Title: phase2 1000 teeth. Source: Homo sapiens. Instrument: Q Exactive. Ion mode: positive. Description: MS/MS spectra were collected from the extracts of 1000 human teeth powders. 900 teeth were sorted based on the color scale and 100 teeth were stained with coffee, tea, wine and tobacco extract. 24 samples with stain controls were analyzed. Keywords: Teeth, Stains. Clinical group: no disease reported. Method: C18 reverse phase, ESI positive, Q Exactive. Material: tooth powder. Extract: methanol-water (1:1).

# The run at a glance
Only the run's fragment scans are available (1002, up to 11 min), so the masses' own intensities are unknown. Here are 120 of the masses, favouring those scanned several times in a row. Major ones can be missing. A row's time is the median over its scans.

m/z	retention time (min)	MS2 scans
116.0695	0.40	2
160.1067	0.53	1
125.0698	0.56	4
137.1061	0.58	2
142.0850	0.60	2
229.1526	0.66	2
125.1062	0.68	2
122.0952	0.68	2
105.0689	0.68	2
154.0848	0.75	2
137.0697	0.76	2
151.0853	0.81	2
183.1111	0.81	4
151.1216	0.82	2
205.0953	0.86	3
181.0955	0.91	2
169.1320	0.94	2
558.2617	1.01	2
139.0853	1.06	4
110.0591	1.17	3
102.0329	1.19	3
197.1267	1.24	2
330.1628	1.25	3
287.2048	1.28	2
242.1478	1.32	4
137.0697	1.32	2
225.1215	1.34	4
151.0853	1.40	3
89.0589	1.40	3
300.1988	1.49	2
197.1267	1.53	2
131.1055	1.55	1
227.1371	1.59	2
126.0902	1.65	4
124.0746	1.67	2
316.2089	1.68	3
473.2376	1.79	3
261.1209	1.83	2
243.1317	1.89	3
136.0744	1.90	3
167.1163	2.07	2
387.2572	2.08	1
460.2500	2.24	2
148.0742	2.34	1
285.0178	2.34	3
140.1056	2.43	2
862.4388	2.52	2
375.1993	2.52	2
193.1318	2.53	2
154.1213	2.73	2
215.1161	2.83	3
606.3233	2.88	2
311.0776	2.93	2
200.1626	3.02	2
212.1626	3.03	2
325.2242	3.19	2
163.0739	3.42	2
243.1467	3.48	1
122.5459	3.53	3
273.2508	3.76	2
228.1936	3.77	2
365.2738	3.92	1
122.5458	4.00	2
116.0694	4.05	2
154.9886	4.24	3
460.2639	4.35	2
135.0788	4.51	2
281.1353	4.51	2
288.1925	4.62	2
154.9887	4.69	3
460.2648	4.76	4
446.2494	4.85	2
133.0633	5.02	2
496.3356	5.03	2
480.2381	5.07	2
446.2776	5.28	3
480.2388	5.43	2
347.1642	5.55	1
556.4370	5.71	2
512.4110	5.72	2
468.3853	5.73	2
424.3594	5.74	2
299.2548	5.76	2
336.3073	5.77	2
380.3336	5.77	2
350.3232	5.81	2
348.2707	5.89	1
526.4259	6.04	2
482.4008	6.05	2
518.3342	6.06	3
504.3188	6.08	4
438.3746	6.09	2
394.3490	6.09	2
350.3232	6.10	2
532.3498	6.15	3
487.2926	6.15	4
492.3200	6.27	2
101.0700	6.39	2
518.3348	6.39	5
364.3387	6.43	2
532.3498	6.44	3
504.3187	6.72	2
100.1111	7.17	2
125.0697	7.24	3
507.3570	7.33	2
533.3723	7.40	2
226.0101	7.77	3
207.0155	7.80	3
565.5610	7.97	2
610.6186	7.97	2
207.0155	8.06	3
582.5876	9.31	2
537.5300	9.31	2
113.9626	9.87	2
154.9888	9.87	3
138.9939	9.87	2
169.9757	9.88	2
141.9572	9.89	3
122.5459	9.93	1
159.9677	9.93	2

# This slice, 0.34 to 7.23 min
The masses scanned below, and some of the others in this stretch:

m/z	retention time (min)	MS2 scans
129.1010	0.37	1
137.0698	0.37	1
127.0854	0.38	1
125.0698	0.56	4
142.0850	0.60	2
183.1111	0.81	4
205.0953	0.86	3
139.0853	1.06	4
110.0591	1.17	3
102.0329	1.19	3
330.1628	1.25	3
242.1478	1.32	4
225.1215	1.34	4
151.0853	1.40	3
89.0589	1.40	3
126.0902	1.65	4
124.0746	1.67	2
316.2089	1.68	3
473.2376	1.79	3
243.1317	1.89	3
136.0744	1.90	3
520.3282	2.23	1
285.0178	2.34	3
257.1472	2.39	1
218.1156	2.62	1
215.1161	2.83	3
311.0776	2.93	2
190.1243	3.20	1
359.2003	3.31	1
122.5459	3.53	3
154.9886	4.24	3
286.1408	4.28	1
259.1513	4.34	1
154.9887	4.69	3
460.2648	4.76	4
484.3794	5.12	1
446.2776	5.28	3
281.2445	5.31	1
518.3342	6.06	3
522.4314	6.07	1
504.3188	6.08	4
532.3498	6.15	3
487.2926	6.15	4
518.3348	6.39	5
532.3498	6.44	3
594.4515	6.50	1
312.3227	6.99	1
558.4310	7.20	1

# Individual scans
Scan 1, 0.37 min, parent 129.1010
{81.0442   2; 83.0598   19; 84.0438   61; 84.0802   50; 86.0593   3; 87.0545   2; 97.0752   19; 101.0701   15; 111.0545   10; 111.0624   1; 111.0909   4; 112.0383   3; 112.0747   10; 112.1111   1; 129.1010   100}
Ion formula C6H13N2O+; adduct and structure open. (p = 1.00). Class: Carboxylic acids and derivatives.
Annotated peaks:
- 83.0598 = C4H7N2+ (C2H6O lost)
- 84.0438 = C4H6NO+ (C2H7N lost)
- 84.0802 = C5H10N+ (CH3NO lost)
- 86.0593 = C4H8NO+ (C2H5N lost)
- 87.0545 = C3H7N2O+ (C3H6 lost)
- 97.0752 = C5H9N2+ (CH4O lost)
- 101.0701 = C4H9N2O+ (C2H4 lost)
- 111.0909 = C6H11N2+ (H2O lost)
- 112.0747 = C6H10NO+ (NH3 lost)
- 129.1010 = precursor

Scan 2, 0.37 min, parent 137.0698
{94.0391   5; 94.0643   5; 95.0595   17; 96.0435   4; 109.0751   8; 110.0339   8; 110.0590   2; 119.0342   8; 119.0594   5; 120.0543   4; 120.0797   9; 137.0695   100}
Ion formula C7H9N2O+; adduct and structure open. (p = 1.00).
Annotated peaks:
- 94.0643 = C6H8N+ (HNCO lost)
- 95.0595 = C5H7N2+ (C2H2O lost)
- 96.0435 = C5H6NO+ (C2H3N lost)
- 109.0751 = C6H9N2+ (CO lost)
- 110.0590 = C6H8NO+ (HCN lost)
- 119.0594 = C7H7N2+ (H2O lost)
- 137.0695 = precursor

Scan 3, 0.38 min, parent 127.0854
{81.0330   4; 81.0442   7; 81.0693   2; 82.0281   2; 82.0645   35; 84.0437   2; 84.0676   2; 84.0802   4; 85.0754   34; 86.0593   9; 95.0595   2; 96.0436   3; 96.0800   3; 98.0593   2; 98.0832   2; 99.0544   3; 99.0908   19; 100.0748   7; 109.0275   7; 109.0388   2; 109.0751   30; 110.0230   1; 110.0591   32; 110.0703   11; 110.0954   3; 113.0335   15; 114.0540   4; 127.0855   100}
Ion formula C6H11N2O+; adduct and structure open. May be an in-source fragment. (p = 0.99).
Annotated peaks:
- 81.0330 = C5H5O+ (CH6N2 lost)
- 81.0442 = C4H5N2+ (C2H6O lost)
- 82.0281 = C4H4NO+ (C2H7N lost)
- 82.0645 = C5H8N+ (CH3NO lost)
- 84.0437 = C4H6NO+ (C2H5N lost)
- 84.0802 = C5H10N+ (HNCO lost)
- 85.0754 = C4H9N2+ (C2H2O lost)
- 86.0593 = C4H8NO+ (C2H3N lost)
- 95.0595 = C5H7N2+ (CH4O lost)
- 96.0436 = C5H6NO+ (CH5N lost)
- 98.0593 = C5H8NO+ (CH3N lost)
- 99.0544 = C4H7N2O+ (C2H4 lost)
- 99.0908 = C5H11N2+ (CO lost)
- 100.0748 = C5H10NO+ (HCN lost)
- 109.0751 = C6H9N2+ (H2O lost)
- 110.0591 = C6H8NO+ (NH3 lost)
- 127.0855 = precursor

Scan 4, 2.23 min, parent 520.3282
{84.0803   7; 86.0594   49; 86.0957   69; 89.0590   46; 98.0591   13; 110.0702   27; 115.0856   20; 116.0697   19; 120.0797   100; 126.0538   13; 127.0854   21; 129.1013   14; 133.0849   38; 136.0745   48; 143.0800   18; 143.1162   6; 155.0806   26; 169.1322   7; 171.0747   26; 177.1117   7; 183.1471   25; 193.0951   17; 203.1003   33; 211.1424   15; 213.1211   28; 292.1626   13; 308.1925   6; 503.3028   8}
Ion formula C22H50NO12+; adduct and structure open. (p = 0.96). Class: Organooxygen compounds. This scan alone may not settle the call.
Annotated peaks:
- 89.0590 = C4H9O2+
- 133.0849 = C6H13O3+
- 503.3028 = C22H47O12+ (NH3 lost)

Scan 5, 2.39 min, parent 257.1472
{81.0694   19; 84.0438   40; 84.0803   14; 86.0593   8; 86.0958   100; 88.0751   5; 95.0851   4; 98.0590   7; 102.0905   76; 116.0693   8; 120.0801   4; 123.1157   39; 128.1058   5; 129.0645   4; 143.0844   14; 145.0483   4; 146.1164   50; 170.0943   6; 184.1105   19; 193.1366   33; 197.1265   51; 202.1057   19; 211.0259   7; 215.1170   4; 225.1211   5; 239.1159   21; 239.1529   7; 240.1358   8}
Ion formula C12H21N2O4+; adduct and structure open. (p = 0.99). Class: Carboxylic acids and derivatives.
Chance of each structure for C12H20N2O4 [M+H]+:
- Pyroglutamylleucine methyl ester, COC(=O)C(CC(C)C)NC(=O)C1CCC(=O)N1 (18%)
- not listed (82%)
Annotated peaks:
- 81.0694 = C6H9+
- 84.0438 = C4H6NO+
- 84.0803 = C5H10N+
- 86.0593 = C4H8NO+
- 86.0958 = C5H12N+
- 88.0751 = C4H10NO+
- 95.0851 = C7H11+
- 98.0590 = C5H8NO+
- 102.0905 = C5H12NO+
- 116.0693 = C5H10NO2+
- 120.0801 = C8H10N+
- 123.1157 = C9H15+
- 128.1058 = C7H14NO+
- 129.0645 = C5H9N2O2+
- 143.0844 = C11H11+
- 145.0483 = C6H9O4+
- 146.1164 = C7H16NO2+
- 197.1265 = C10H17N2O2+ (C2H4O2 lost)
- 202.1057 = C9H16NO4+ (C3H5N lost)
- 225.1211 = C11H17N2O3+ (CH4O lost)

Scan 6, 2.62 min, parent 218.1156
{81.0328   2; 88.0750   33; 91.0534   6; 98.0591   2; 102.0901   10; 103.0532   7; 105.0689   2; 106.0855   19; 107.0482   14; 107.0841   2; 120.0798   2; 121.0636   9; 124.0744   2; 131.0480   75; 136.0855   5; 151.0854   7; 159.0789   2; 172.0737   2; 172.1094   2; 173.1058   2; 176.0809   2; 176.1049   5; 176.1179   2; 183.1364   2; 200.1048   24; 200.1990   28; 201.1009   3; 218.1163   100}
Ion C13H16NO2+, likely [M+H]+ of C13H15NO2; structure open. (p = 0.70).
Chance of each structure for C13H15NO2 [M+H]+:
- 1-morpholin-4-yl-3-phenylprop-2-en-1-one, O=C(C=Cc1ccccc1)N1CCOCC1 (45%)
- not listed (55%)
Annotated peaks:
- 88.0750 = C4H10NO+
- 91.0534 = C7H7+
- 102.0901 = C5H12NO+
- 103.0532 = C8H7+
- 107.0482 = C7H7O+
- 121.0636 = C8H9O+ (C5H7NO lost)
- 131.0480 = C9H7O+ (C4H9NO lost)
- 176.1049 = C11H14NO+ (C2H2O lost)
- 200.1048 = C13H14NO+ (H2O lost)
- 218.1163 = precursor

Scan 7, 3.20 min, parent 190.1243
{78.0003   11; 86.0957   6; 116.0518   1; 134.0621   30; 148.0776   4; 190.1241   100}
Ion C9H20NOS+, likely [M+H]+ of C9H19NOS; structure open. (p = 0.87).
Annotated peaks:
- 78.0003 = CH4NOS+
- 86.0957 = C5H12N+
- 134.0621 = C5H12NOS+ (C4H8 lost)
- 148.0776 = C6H14NOS+ (C3H6 lost)
- 190.1241 = precursor

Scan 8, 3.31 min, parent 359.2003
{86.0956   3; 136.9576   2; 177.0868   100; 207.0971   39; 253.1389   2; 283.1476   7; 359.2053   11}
Ion formula C14H27N6O5+; adduct and structure open. (p = 0.97). Class: Organonitrogen compounds.
Annotated peaks:
- 177.0868 = C7H9N6+

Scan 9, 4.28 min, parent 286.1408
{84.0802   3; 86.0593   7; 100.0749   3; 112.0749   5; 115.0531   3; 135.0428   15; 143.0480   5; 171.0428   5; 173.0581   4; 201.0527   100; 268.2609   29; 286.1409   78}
Ion formula C17H20NO3+; adduct and structure open. (p = 1.00). Class: Benzodioxoles.
Annotated peaks:
- 86.0593 = C4H8NO+
- 112.0749 = C6H10NO+
- 135.0428 = C8H7O2+
- 143.0480 = C10H7O+
- 171.0428 = C11H7O2+
- 201.0527 = C12H9O3+ (C5H11N lost)
- 286.1409 = precursor

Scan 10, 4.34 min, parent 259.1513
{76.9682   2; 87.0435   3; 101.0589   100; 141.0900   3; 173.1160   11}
Best ion formula, uncertain: C13H23O5+. (p = 0.53).
Annotated peaks:
- 101.0589 = C5H9O2+
- 173.1160 = C9H17O3+ (C4H6O2 lost)

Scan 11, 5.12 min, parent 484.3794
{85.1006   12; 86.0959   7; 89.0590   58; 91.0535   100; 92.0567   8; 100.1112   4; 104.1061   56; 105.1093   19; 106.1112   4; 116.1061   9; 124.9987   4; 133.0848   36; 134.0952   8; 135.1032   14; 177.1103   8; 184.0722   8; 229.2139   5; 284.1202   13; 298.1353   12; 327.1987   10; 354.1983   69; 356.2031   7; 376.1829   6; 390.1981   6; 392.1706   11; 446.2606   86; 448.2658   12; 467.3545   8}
Ion formula C24H54NO8+; adduct and structure open. (p = 0.97). Class: Organooxygen compounds.
Annotated peaks:
- 85.1006 = C6H13+
- 89.0590 = C4H9O2+
- 91.0535 = C7H7+
- 133.0848 = C6H13O3+
- 177.1103 = C8H17O4+
- 229.2139 = C14H29O2+
- 327.1987 = C14H31O8+
- 467.3545 = C24H51O8+ (NH3 lost)

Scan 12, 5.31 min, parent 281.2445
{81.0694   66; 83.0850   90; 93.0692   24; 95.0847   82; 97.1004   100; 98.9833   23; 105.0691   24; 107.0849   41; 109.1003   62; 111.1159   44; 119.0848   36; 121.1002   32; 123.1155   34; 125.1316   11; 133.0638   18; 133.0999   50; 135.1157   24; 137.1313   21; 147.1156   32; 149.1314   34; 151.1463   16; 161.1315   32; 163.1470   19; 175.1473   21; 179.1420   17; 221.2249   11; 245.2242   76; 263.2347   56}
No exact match. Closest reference: FA 18:2 ethyl ester ([M+H]+ 309.2788), shifted by -28.0313 (-C2H4). Formula C18H32O2, [M+H]+. Probably C2H4 fewer (chain two carbons shorter); the site is not known.
Annotated peaks:
- 81.0694 = C6H9+
- 83.0850 = C6H11+
- 93.0692 = C7H9+
- 95.0847 = C7H11+
- 97.1004 = C7H13+
- 105.0691 = C8H9+
- 107.0849 = C8H11+
- 109.1003 = C8H13+
- 111.1159 = C8H15+
- 119.0848 = C9H11+
- 121.1002 = C9H13+
- 123.1155 = C9H15+
- 133.0999 = C10H13+
- 135.1157 = C10H15+
- 137.1313 = C10H17+
- 147.1156 = C11H15+
- 149.1314 = C11H17+
- 151.1463 = C11H19+
- 163.1470 = C12H19+
- 221.2249 = C16H29+ (C2H4O2 lost)
- 245.2242 = C18H29+ (2 H2O lost)
- 263.2347 = C18H31O+ (H2O lost)

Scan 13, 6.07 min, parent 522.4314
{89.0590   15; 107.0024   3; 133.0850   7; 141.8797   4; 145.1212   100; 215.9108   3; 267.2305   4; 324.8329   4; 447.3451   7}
Ion C28H60NO7+, likely [M+NH4]+ of C28H56O7; structure open. (p = 0.95).
Annotated peaks:
- 145.1212 = C8H17O2+
- 267.2305 = C17H31O2+

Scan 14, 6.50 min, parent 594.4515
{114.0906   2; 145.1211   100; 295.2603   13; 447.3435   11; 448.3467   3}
Candidate ion formulas, none certain: C31H64NO9+ 0.87. Top candidate: [M+NH4]+ of C31H60O9. If C31H64NO9+: assigned ions: 447.3435 C28H47O4+, 295.2603 C19H35O2+, 145.1211 C8H17O2+.

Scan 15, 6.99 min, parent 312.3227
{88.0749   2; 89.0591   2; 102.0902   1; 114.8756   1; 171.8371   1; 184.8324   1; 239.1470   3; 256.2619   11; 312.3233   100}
Ion C20H42NO+, likely [M+H]+ of C20H41NO; structure open. (p = 0.95).
Chance of each structure for C20H41NO [M+H]+:
- Palmitamide, N-isobutyl-, CCCCCCCCCCCCCCCC(=O)NCC(C)C (10%)
- N-butylhexadecanamide, CCCCCCCCCCCCCCCC(=O)NCCCC (5%)
- not listed (85%)
Annotated peaks:
- 88.0749 = C4H10NO+
- 102.0902 = C5H12NO+
- 256.2619 = C16H34NO+ (C4H8 lost)
- 312.3233 = precursor

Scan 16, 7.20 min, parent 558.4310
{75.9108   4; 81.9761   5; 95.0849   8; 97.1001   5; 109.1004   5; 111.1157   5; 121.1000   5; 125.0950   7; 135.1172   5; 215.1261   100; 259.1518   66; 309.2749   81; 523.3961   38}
Ion C31H60NO7+, likely [M+NH4]+ of C31H56O7; structure open. (p = 1.00). Class: Fatty Acyls.
Chance of each structure for C31H56O7 [M+NH4]+:
- CCCCCCCCC=CCCCCCCCC(=O)OCCOC(=O)CCCCCCCC(=O)OCCO (in silico) (22%)
- not listed (78%)
Annotated peaks:
- 95.0849 = C7H11+
- 97.1001 = C7H13+
- 109.1004 = C8H13+
- 111.1157 = C8H15+
- 121.1000 = C9H13+
- 125.0950 = C8H13O+
- 215.1261 = C11H19O4+
- 259.1518 = C13H23O5+
- 523.3961 = C31H55O6+ (H2O + NH3 lost)

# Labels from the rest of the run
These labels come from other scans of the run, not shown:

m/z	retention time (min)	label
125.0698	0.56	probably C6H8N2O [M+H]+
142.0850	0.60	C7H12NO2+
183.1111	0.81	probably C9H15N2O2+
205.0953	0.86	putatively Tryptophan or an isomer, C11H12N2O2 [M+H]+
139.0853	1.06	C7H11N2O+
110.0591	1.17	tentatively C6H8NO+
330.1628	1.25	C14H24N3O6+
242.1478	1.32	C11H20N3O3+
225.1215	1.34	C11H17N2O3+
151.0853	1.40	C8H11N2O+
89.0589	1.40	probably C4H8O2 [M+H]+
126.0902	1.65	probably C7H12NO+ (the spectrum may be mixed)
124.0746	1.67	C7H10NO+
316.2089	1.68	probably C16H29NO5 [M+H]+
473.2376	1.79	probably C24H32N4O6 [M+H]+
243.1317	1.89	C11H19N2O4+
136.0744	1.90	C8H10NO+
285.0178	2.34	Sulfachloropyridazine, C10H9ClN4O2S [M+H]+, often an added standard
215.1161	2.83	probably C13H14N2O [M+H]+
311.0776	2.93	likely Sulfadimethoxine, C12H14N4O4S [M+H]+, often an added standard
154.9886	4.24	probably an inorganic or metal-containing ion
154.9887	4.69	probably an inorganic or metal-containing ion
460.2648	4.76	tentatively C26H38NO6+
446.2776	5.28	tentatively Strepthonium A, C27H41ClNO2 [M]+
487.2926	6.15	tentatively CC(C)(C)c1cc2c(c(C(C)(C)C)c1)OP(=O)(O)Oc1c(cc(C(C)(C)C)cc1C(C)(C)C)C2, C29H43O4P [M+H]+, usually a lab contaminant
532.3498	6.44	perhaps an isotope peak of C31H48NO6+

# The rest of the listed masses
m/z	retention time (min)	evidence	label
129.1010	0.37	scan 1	C6H13N2O+
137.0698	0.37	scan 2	C7H9N2O+
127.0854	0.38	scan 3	C6H11N2O+
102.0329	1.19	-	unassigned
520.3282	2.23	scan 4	probably C22H50NO12+, in a PEG-type series, so probably a contaminant
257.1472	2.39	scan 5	C12H21N2O4+
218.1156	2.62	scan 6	probably C13H15NO2 [M+H]+
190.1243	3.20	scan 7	probably C9H19NOS [M+H]+
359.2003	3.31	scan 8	C14H27N6O5+
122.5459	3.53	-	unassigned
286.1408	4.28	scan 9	C17H20NO3+
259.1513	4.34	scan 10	tentatively C13H23O5+
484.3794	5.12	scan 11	C24H54NO8+
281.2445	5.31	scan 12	probably C18H32O2 [M+H]+
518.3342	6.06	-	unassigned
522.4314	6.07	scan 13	probably C28H56O7 [M+NH4]+
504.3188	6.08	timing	probably [M+NH4]+ of the molecule that gives 487.2926 (C29H43O4P), usually a lab contaminant
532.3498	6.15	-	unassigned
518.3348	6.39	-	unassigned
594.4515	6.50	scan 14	unassigned
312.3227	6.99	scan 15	probably C20H41NO [M+H]+
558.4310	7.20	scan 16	probably C31H56O7 [M+NH4]+

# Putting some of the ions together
- At 6.15 min, 2 masses probably come from one molecule, tentatively CC(C)(C)c1cc2c(c(C(C)(C)C)c1)OP(=O)(O)Oc1c(cc(C(C)(C)C)cc1C(C)(C)C)C2 (C29H43O4P), usually a lab contaminant: 487.2926 [M+H]+ and 504.3188 [M+NH4]+.